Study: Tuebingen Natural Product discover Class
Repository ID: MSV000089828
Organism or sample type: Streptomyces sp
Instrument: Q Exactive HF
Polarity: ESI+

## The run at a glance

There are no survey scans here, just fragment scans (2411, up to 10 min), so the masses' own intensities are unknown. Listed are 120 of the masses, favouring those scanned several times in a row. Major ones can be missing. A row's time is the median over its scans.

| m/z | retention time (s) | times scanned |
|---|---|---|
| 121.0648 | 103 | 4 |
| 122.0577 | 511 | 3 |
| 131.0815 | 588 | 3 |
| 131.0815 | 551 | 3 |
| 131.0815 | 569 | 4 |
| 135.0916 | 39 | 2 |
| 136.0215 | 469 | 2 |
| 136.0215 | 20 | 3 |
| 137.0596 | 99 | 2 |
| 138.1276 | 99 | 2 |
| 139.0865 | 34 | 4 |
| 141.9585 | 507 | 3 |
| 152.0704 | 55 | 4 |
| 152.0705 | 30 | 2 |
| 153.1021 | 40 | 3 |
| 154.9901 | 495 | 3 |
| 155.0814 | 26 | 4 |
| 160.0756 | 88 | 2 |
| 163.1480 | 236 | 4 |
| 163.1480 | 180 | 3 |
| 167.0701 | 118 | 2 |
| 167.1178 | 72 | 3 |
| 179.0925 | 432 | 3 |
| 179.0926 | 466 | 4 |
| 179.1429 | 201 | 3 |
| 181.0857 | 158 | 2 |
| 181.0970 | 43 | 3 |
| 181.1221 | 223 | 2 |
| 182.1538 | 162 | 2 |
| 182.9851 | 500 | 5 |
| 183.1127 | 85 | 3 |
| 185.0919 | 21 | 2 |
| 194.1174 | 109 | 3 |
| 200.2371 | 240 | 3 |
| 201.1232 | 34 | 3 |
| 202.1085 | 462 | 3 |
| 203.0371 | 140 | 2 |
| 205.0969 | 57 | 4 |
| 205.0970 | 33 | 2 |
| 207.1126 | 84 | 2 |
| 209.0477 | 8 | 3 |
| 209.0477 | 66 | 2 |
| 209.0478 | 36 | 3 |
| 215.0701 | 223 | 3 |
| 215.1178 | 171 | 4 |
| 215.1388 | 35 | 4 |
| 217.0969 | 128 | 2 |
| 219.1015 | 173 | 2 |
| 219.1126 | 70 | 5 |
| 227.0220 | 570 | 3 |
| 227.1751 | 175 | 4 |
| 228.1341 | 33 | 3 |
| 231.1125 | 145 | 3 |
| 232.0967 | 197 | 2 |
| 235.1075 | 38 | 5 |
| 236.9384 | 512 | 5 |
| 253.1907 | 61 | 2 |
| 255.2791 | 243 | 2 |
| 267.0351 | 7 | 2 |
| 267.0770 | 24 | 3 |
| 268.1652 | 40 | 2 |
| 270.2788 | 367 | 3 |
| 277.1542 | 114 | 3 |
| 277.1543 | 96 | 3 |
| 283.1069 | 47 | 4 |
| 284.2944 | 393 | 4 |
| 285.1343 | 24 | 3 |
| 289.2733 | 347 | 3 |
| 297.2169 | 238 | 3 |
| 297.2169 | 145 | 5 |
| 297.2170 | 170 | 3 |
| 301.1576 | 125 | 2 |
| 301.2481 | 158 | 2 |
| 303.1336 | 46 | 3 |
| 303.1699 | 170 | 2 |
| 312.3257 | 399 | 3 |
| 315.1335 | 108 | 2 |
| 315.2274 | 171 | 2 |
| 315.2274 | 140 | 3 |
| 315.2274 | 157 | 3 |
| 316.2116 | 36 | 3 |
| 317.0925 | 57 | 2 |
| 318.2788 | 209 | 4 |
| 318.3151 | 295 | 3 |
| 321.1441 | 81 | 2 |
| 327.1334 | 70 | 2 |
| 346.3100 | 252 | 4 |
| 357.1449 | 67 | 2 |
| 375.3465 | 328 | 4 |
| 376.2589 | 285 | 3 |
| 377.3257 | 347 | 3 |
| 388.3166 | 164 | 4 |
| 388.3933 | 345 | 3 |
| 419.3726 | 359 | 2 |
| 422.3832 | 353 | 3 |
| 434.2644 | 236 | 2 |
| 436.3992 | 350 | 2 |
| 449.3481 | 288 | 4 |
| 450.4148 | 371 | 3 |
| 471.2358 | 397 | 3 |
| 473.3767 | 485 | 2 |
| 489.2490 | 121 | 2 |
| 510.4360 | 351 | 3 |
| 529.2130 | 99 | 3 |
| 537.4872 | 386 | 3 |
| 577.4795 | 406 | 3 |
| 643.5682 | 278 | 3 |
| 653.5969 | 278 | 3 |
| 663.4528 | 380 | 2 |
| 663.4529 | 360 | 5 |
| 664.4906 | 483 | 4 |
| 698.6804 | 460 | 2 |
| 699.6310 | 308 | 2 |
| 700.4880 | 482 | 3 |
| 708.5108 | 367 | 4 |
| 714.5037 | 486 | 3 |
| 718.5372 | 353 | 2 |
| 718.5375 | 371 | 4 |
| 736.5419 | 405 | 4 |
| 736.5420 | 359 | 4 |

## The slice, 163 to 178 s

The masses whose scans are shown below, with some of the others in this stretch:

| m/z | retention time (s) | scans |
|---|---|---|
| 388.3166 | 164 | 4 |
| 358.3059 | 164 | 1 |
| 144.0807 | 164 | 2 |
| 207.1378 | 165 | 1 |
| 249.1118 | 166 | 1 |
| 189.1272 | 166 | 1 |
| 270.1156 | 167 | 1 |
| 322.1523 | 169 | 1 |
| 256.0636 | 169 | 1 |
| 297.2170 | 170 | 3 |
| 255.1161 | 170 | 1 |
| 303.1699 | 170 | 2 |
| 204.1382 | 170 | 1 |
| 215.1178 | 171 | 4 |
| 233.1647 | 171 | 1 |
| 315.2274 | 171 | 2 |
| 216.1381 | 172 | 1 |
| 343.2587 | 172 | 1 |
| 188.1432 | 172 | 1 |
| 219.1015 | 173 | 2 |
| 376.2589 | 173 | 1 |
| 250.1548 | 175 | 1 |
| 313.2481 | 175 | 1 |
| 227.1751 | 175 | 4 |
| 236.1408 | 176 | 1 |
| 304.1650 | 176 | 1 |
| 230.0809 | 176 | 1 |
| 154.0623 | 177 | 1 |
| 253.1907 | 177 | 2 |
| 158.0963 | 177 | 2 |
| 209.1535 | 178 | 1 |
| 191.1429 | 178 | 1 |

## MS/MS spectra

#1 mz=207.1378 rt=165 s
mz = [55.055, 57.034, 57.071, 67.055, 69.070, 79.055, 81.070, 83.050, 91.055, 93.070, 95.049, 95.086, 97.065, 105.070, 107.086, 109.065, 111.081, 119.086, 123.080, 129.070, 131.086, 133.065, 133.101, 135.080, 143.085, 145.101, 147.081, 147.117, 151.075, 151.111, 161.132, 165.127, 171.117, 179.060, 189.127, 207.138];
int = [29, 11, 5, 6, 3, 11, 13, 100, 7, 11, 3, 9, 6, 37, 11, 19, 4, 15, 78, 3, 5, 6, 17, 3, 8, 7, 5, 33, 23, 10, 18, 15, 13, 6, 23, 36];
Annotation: Ion formula C13H19O2+; adduct and structure open. (p = 1.00).
Peak assignments: m/z 55.055 C4H7+; m/z 57.034 C3H5O+; m/z 57.071 C4H9+; m/z 67.055 C5H7+; m/z 79.055 C6H7+; m/z 81.070 C6H9+; m/z 83.050 C5H7O+; m/z 91.055 C7H7+; m/z 93.070 C7H9+; m/z 95.086 C7H11+; m/z 97.065 C6H9O+; m/z 105.070 C8H9+; m/z 107.086 C8H11+; m/z 109.065 C7H9O+ loss of C6H10O; m/z 111.081 C7H11O+ loss of C6H8O; m/z 119.086 C9H11+ loss of C4H8O2; m/z 123.080 C8H11O+ loss of C5H8O; m/z 131.086 C10H11+ loss of C3H8O2; m/z 133.065 C9H9O+ loss of C4H10O; m/z 133.101 C10H13+ loss of C3H6O2; m/z 143.085 C11H11+; m/z 145.101 C11H13+ loss of C2H6O2; m/z 147.081 C10H11O+ loss of C3H8O; m/z 147.117 C11H15+ loss of C2H4O2; m/z 151.075 C9H11O2+ loss of C4H8; m/z 151.111 C10H15O+ loss of C3H4O; m/z 161.132 C12H17+ loss of CH2O2; m/z 165.127 C11H17O+ loss of C2H2O; m/z 171.117 C13H15+ loss of 2 H2O; m/z 189.127 C13H17O+ loss of H2O; m/z 207.138 precursor

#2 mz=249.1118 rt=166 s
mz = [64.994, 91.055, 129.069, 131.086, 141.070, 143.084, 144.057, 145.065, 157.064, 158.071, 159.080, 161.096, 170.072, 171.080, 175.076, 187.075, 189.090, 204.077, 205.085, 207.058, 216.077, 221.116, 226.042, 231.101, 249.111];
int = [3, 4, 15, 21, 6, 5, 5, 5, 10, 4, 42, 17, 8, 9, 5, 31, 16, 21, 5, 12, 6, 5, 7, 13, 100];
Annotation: Ion formula C14H17O4+; adduct and structure open. (p = 1.00).
Peak assignments: m/z 91.055 C7H7+; m/z 129.069 C10H9+; m/z 131.086 C10H11+; m/z 141.070 C11H9+; m/z 144.057 C10H8O+•; m/z 145.065 C10H9O+; m/z 157.064 C11H9O+ loss of C3H8O3; m/z 159.080 C11H11O+ loss of C3H6O3; m/z 161.096 C11H13O+ loss of C3H4O3; m/z 170.072 C12H10O+•; m/z 171.080 C12H11O+ loss of C2H6O3; m/z 175.076 C11H11O2+ loss of C3H6O2; m/z 187.075 C12H11O2+ loss of C2H6O2; m/z 189.090 C12H13O2+ loss of C2H4O2; m/z 204.077 C12H12O3+•; m/z 205.085 C12H13O3+ loss of C2H4O; m/z 231.101 C14H15O3+ loss of H2O; m/z 249.111 precursor

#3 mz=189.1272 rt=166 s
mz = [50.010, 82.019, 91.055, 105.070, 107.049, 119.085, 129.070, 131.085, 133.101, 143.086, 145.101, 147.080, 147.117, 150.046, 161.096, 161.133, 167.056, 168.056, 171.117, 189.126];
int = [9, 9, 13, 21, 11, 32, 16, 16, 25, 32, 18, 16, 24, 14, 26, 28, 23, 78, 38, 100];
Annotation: Ion formula C13H17O+; adduct and structure open. (p = 1.00).
Peak assignments: m/z 91.055 C7H7+ loss of C6H10O; m/z 105.070 C8H9+ loss of C5H8O; m/z 107.049 C7H7O+ loss of C6H10; m/z 119.085 C9H11+ loss of C4H6O; m/z 129.070 C10H9+ loss of C3H8O; m/z 131.085 C10H11+ loss of C3H6O; m/z 133.101 C10H13+ loss of C3H4O; m/z 143.086 C11H11+ loss of C2H6O; m/z 145.101 C11H13+ loss of C2H4O; m/z 147.080 C10H11O+ loss of C3H6; m/z 147.117 C11H15+ loss of C2H2O; m/z 161.096 C11H13O+ loss of C2H4; m/z 161.133 C12H17+ loss of CO; m/z 171.117 C13H15+ loss of H2O; m/z 189.126 precursor

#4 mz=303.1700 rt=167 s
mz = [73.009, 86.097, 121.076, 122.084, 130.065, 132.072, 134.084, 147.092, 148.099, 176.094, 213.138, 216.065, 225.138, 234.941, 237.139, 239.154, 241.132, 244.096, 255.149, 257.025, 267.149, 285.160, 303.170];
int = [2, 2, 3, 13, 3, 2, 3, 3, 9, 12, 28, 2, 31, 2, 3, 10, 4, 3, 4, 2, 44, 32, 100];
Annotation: C17H23N2O3+; most likely C17H22N2O3 as [M+H]+. No structure assigned. (p = 0.99).
Peak assignments: m/z 86.097 C5H12N+; m/z 121.076 C7H9N2+; m/z 122.084 C7H10N2+•; m/z 130.065 C9H8N+; m/z 147.092 C9H11N2+; m/z 148.099 C9H12N2+•; m/z 176.094 C10H12N2O+•; m/z 213.138 C14H17N2+ loss of C3H6O3; m/z 225.138 C15H17N2+ loss of C2H6O3; m/z 237.139 C16H17N2+; m/z 239.154 C16H19N2+ loss of CH2O2 + H2O; m/z 244.096 C14H14NO3+ loss of C3H9N; m/z 255.149 C16H19N2O+ loss of CH4O2; m/z 267.149 C17H19N2O+ loss of 2 H2O; m/z 285.160 C17H21N2O2+ loss of H2O; m/z 303.170 precursor

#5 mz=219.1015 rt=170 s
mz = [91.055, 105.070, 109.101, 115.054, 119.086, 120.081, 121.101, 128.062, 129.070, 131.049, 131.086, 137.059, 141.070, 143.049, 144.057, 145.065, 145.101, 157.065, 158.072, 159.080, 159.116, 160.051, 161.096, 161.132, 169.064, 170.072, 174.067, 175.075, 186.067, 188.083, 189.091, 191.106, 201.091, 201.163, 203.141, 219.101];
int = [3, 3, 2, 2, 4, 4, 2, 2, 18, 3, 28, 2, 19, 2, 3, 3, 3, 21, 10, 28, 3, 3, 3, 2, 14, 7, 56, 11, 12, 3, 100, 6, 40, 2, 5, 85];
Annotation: Ion formula C13H15O3+; adduct and structure open. (p = 1.00).
Peak assignments: m/z 129.070 C10H9+ loss of C3H6O3; m/z 131.086 C10H11+ loss of C3H4O3; m/z 141.070 C11H9+ loss of C2H6O3; m/z 157.065 C11H9O+ loss of C2H6O2; m/z 158.072 C11H10O+•; m/z 159.080 C11H11O+ loss of C2H4O2; m/z 169.064 C12H9O+; m/z 174.067 C11H10O2+•; m/z 175.075 C11H11O2+ loss of C2H4O; m/z 186.067 C12H10O2+•; m/z 189.091 C12H13O2+ loss of CH2O; m/z 201.091 C13H13O2+ loss of H2O; m/z 219.101 precursor

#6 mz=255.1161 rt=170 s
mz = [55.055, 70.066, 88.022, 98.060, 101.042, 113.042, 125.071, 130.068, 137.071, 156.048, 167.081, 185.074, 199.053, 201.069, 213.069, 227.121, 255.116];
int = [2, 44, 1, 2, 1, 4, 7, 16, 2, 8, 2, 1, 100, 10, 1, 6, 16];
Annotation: Ion formula C12H19N2O2S+; adduct and structure open. (p = 0.99). Likely class: Carboxylic acids and derivatives.
Peak assignments: m/z 70.066 C4H8N+; m/z 125.071 C6H9N2O+; m/z 130.068 C6H12NS+; m/z 156.048 C7H10NOS+ loss of C5H9NO; m/z 199.053 C8H11N2O2S+ loss of C4H8; m/z 201.069 C8H13N2O2S+ loss of C4H6; m/z 227.121 C11H19N2OS+ loss of CO; m/z 255.116 precursor

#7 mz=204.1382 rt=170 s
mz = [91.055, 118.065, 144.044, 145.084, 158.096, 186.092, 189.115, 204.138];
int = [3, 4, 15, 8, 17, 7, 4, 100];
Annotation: Tentative composition C13H18NO+.

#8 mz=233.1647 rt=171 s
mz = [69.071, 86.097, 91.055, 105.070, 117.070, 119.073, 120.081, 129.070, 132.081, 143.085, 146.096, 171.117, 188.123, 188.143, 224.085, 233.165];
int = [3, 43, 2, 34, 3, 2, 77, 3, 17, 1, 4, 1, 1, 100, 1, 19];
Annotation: Ion formula C14H21N2O+; adduct and structure open. (p = 0.99).
Peak assignments: m/z 86.097 C5H12N+; m/z 105.070 C8H9+; m/z 120.081 C8H10N+; m/z 132.081 C9H10N+; m/z 188.143 C13H18N+ loss of CH3NO; m/z 233.165 precursor

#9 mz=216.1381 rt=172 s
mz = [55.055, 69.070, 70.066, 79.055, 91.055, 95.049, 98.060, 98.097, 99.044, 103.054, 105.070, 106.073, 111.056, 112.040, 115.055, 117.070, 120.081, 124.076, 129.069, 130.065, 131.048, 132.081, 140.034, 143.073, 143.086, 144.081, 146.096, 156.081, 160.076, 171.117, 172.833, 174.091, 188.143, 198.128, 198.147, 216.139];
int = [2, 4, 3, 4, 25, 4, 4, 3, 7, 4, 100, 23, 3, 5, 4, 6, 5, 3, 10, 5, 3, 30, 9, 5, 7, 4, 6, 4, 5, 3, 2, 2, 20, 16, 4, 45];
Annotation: Ion formula C14H18NO+; adduct and structure open. (p = 0.98).
Peak assignments: m/z 91.055 C7H7+; m/z 98.060 C5H8NO+; m/z 105.070 C8H9+; m/z 117.070 C9H9+ loss of C5H9NO; m/z 120.081 C8H10N+ loss of C6H8O; m/z 129.069 C10H9+ loss of C4H9NO; m/z 130.065 C9H8N+ loss of C5H10O; m/z 132.081 C9H10N+ loss of C5H8O; m/z 143.086 C11H11+ loss of C3H7NO; m/z 146.096 C10H12N+ loss of C4H6O; m/z 156.081 C11H10N+ loss of C3H8O; m/z 160.076 C10H10NO+ loss of C4H8; m/z 188.143 C13H18N+ loss of CO; m/z 198.128 C14H16N+ loss of H2O; m/z 216.139 precursor

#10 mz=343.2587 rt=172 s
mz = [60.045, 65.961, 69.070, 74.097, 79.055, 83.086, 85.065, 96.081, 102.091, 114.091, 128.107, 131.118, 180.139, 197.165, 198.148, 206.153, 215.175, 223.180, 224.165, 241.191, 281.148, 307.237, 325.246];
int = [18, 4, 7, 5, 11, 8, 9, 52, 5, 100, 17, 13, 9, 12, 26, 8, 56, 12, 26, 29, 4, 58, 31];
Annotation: C18H35N2O4+; most likely C18H34N2O4 as [M+H]+. No structure assigned. (p = 0.97).
Peak assignments: m/z 60.045 C2H6NO+; m/z 69.070 C5H9+; m/z 74.097 C4H12N+; m/z 79.055 C6H7+; m/z 83.086 C6H11+; m/z 85.065 C5H9O+; m/z 96.081 C6H10N+; m/z 102.091 C5H12NO+; m/z 114.091 C6H12NO+; m/z 128.107 C7H14NO+; m/z 131.118 C6H15N2O+; m/z 180.139 C11H18NO+; m/z 197.165 C11H21N2O+; m/z 198.148 C11H20NO2+; m/z 215.175 C11H23N2O2+; m/z 223.180 C13H23N2O+; m/z 224.165 C13H22NO2+; m/z 241.191 C13H25N2O2+

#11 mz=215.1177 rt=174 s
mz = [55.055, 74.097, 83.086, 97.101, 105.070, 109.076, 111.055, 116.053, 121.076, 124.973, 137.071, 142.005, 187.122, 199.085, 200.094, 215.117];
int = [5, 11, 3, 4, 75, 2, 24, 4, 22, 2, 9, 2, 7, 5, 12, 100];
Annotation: C13H15N2O+; most likely C13H14N2O as [M+H]+. No structure assigned. (p = 0.85).
Peak assignments: m/z 55.055 C4H7+; m/z 105.070 C8H9+; m/z 111.055 C5H7N2O+; m/z 121.076 C7H9N2+ loss of C6H6O; m/z 137.071 C7H9N2O+ loss of C6H6; m/z 200.094 C12H12N2O+•; m/z 215.117 precursor

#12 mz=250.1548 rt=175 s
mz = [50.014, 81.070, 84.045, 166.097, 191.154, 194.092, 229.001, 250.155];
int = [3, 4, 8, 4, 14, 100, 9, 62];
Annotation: Tentative composition C13H20N3O2+. (p = 0.53).
Peak assignments: m/z 81.070 C6H9+; m/z 84.045 C4H6NO+; m/z 191.154 C12H19N2+ loss of CHNO2; m/z 194.092 C9H12N3O2+ loss of C4H8; m/z 250.155 precursor

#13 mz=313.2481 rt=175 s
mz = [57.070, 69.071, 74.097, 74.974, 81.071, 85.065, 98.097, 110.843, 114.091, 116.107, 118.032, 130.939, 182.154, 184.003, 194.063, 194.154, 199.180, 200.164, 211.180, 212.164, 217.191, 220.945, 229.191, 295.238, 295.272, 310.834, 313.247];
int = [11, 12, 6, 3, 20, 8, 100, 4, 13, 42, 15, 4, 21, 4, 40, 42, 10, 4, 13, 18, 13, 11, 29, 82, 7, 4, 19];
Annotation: Ion formula C17H33N2O3+; adduct and structure open. (p = 0.99).
Peak assignments: m/z 57.070 C4H9+; m/z 69.071 C5H9+; m/z 74.097 C4H12N+; m/z 81.071 C6H9+; m/z 85.065 C5H9O+; m/z 98.097 C6H12N+; m/z 114.091 C6H12NO+; m/z 116.107 C6H14NO+; m/z 182.154 C11H20NO+; m/z 194.154 C12H20NO+; m/z 199.180 C11H23N2O+; m/z 211.180 C12H23N2O+; m/z 212.164 C12H22NO2+; m/z 217.191 C11H25N2O2+ loss of C6H8O; m/z 229.191 C12H25N2O2+ loss of C5H8O; m/z 295.238 C17H31N2O2+ loss of H2O; m/z 313.247 precursor

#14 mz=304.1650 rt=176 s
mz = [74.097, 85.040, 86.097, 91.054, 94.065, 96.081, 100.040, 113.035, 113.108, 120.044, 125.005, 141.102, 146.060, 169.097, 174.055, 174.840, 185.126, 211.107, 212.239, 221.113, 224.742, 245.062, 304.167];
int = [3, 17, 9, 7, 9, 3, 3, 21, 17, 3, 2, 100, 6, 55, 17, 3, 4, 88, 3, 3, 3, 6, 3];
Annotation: C16H22N3O3+; most likely C16H21N3O3 as [M+H]+. No structure assigned. (p = 0.98).
Chance of each structure for C16H21N3O3 [M+H]+: CC(C)CC1NC(=O)C(CC(=O)Nc2ccccc2)NC1=O (in silico), p=0.16; none of these, p=0.84
Peak assignments: m/z 85.040 C3H5N2O+; m/z 86.097 C5H12N+; m/z 91.054 C7H7+; m/z 94.065 C6H8N+; m/z 113.035 C4H5N2O2+; m/z 113.108 C6H13N2+; m/z 141.102 C7H13N2O+; m/z 146.060 C9H8NO+; m/z 169.097 C8H13N2O2+; m/z 174.055 C10H8NO2+; m/z 211.107 C10H15N2O3+ loss of C6H7N; m/z 304.167 precursor

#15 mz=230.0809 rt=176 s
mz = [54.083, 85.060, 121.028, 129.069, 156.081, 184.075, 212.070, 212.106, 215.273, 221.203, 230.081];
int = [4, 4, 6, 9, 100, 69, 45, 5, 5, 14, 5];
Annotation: Losses from the precursor: H2O to 212.070, CH2O2 to 184.075, C2H2O3 to 156.081. Formula candidates: C13H12NO3+, score 0.97. If right, neutral C13H11NO3, [M+H]+. If C13H12NO3+: assigned ions: 212.070 C13H10NO2+, 184.075 C12H10NO+, 156.081 C11H10N+, 129.069 C10H9+, 121.028 C7H5O2+. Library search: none.

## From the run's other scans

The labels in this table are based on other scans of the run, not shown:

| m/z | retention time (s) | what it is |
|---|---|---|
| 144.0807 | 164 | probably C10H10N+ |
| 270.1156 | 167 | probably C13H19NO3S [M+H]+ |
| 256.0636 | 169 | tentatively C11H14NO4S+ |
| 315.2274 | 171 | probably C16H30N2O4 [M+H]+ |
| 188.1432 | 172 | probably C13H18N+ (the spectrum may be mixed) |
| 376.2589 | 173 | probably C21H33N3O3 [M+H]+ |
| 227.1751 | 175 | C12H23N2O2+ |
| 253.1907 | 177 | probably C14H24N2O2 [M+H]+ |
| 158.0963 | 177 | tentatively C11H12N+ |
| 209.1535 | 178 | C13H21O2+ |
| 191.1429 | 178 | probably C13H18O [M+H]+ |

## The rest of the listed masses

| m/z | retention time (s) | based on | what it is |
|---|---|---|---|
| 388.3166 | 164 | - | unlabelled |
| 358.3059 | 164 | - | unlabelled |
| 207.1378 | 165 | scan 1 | C13H19O2+ |
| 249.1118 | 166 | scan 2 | C14H17O4+ |
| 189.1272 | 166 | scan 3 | C13H17O+ |
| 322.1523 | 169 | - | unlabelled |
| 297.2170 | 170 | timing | probably [M+H-H2O]+ of the molecule that gives 315.2274 (C16H30N2O4) |
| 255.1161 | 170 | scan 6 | C12H19N2O2S+ |
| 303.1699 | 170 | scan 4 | probably C17H22N2O3 [M+H]+ |
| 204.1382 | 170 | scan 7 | tentatively C13H18NO+ |
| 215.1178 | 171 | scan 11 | probably C13H14N2O [M+H]+ |
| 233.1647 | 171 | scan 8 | C14H21N2O+ |
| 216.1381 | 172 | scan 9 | C14H18NO+ |
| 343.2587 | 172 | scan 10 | probably C18H34N2O4 [M+H]+ |
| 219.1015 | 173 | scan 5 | C13H15O3+ |
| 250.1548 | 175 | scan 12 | tentatively C13H20N3O2+ |
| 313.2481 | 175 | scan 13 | C17H33N2O3+ |
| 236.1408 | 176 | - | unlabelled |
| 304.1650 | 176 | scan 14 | probably C16H21N3O3 [M+H]+ |
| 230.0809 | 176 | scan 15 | unlabelled |
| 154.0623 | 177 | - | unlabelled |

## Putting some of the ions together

- At 171 s, 2 masses probably come from one molecule, C16H30N2O4: 315.2274 [M+H]+ and 297.2170 [M+H-H2O]+.